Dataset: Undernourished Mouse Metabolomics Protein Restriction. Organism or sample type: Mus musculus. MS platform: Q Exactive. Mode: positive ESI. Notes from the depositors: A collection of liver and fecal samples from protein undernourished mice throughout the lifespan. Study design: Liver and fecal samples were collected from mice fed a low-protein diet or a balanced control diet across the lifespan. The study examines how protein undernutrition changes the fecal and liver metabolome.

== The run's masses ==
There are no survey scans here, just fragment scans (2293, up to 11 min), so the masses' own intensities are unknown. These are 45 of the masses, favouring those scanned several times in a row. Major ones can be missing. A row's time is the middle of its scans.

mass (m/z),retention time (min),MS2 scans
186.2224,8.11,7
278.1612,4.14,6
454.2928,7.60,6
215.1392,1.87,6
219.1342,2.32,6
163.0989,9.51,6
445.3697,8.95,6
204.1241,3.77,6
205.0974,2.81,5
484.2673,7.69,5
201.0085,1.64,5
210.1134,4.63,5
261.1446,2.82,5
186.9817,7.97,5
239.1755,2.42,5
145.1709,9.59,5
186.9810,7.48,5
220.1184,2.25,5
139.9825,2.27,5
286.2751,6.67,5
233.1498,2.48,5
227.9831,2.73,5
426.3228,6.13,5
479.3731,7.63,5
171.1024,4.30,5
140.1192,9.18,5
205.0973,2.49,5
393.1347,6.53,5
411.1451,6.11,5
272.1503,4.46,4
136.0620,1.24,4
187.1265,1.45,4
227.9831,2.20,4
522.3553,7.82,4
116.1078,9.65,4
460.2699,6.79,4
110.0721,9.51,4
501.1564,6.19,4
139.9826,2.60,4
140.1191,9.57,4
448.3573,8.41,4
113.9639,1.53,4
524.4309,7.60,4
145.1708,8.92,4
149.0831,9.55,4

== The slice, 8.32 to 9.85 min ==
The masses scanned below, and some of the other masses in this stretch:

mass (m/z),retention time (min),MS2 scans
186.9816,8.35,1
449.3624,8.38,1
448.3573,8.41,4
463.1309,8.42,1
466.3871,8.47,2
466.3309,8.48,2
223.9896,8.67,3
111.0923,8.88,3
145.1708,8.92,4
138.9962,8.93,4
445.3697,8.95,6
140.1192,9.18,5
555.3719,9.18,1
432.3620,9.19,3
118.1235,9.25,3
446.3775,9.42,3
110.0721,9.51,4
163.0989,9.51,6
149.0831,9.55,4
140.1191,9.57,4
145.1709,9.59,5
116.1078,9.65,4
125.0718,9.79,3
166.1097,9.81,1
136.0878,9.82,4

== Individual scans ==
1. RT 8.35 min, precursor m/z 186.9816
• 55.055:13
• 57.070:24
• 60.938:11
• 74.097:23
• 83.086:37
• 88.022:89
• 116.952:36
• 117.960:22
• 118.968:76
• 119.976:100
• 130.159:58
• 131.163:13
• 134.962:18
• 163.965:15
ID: Likely inorganic or metal-containing ion.

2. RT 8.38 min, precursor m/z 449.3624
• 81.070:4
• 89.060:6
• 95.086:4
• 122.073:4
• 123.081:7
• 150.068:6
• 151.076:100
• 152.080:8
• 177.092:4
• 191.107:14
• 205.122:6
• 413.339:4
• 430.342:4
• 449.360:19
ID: C28H49O4+; most likely C28H48O4 as [M+H]+. No structure assigned. Class: Prenol lipids. This scan alone may not settle the call.
Peak formulas, by exact mass: m/z 95.086 C7H11+; m/z 123.081 C8H11O+; m/z 151.076 C9H11O2+; m/z 191.107 C12H15O2+; m/z 205.122 C13H17O2+; m/z 449.360 precursor

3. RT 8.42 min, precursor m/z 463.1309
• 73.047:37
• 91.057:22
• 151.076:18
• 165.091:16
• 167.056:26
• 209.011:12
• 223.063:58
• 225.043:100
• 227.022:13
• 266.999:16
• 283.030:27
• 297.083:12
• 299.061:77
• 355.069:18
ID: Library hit: CC1CN(c2ccc(OC(F)(F)F)cc2)CC(C)N1S(=O)(=O)c1cccc2c1CC(C(=O)O)C2; C23H25F3N2O5S; [M+H-2H2O]+.
Peak formulas, by exact mass: m/z 91.057 C4H11S+

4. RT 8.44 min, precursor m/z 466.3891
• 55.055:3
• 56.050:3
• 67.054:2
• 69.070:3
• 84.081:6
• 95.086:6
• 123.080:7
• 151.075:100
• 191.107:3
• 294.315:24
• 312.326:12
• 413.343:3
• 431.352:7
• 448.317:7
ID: Formula candidates: C28H52NO4+ 0.65. If C28H52NO4+: peaks explained: 431.352 C28H47O3+, 312.326 C20H42NO+, 294.315 C20H40N+, 151.075 C9H11O2+, 123.080 C8H11O+, 95.086 C7H11+, 84.081 C5H10N+. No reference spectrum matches.

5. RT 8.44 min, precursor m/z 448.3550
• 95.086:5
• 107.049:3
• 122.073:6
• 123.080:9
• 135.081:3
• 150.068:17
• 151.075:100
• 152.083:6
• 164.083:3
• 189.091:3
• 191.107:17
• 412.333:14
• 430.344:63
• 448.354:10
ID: Ion formula probably C28H47O4+. What was isolated is the M+1 isotope of that ion.

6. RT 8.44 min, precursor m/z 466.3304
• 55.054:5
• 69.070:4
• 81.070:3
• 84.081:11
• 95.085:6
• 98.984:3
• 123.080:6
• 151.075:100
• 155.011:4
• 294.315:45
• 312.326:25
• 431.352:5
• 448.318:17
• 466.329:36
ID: A weak lead: LPE O-18:1, C23H48NO6P, [M+H]+.
Peak formulas, by exact mass: m/z 55.054 C4H7+; m/z 84.081 C5H10N+; m/z 95.085 C7H11+; m/z 123.080 C8H11O+; m/z 151.075 C9H11O2+; m/z 294.315 C20H40N+; m/z 312.326 C20H42NO+; m/z 448.318 C23H47NO5P+; m/z 466.329 precursor

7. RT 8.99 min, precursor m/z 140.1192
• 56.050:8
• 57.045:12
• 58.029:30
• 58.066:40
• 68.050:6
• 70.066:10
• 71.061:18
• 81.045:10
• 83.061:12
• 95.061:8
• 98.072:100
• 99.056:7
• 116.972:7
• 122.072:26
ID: C7H14N3+; most likely C7H13N3 as [M+H]+. No structure assigned.
Peak formulas, by exact mass: m/z 56.050 C3H6N+; m/z 57.045 C2H5N2+; m/z 58.066 C3H8N+; m/z 68.050 C4H6N+; m/z 70.066 C4H8N+; m/z 71.061 C3H7N2+; m/z 81.045 C4H5N2+; m/z 83.061 C4H7N2+; m/z 95.061 C5H7N2+; m/z 98.072 C4H8N3+

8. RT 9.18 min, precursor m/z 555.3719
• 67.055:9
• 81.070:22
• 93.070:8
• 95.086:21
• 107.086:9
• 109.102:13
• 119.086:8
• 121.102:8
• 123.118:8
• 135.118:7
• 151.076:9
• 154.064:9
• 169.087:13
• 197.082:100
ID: Composition C34H51O6+; not identified further. Class: Prenol lipids.
Peak formulas, by exact mass: m/z 67.055 C5H7+; m/z 81.070 C6H9+; m/z 93.070 C7H9+; m/z 95.086 C7H11+; m/z 107.086 C8H11+; m/z 109.102 C8H13+; m/z 119.086 C9H11+; m/z 121.102 C9H13+; m/z 123.118 C9H15+; m/z 135.118 C10H15+; m/z 151.076 C9H11O2+; m/z 169.087 C9H13O3+; m/z 197.082 C10H13O4+

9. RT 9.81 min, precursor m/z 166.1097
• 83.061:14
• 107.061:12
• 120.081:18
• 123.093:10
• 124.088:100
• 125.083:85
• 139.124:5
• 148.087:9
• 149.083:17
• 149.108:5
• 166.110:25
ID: Composition C7H12N5+; not identified further.
Peak formulas, by exact mass: m/z 83.061 C4H7N2+; m/z 107.061 C6H7N2+; m/z 124.088 C6H10N3+; m/z 125.083 C5H9N4+; m/z 149.083 C7H9N4+; m/z 166.110 precursor

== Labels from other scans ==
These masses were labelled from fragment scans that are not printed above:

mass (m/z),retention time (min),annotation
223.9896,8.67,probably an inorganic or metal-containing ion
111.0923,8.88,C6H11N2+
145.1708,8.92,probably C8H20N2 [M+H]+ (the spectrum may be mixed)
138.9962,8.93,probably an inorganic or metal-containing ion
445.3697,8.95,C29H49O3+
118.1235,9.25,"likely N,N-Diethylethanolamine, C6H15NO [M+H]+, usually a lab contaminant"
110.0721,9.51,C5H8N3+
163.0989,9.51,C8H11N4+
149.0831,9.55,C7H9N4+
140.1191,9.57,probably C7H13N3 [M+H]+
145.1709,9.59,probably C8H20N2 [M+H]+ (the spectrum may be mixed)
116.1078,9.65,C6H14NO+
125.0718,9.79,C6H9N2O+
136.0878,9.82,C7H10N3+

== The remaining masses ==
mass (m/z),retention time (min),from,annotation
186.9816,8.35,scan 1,probably an inorganic or metal-containing ion
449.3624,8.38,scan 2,probably C28H48O4 [M+H]+
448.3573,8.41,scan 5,perhaps an isotope peak of C28H47O4+
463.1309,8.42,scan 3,"putatively CC1CN(c2ccc(OC(F)(F)F)cc2)CC(C)N1S(=O)(=O)c1cccc2c1CC(C(=O)O)C2, C23H25F3N2O5S [M+H-2H2O]+"
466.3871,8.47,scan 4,unassigned
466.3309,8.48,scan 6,"tentatively LPE O-18:1, C23H48NO6P [M+H]+"
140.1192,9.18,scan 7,probably C7H13N3 [M+H]+
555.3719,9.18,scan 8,C34H51O6+
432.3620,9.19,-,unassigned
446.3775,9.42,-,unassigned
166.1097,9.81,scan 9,C7H12N5+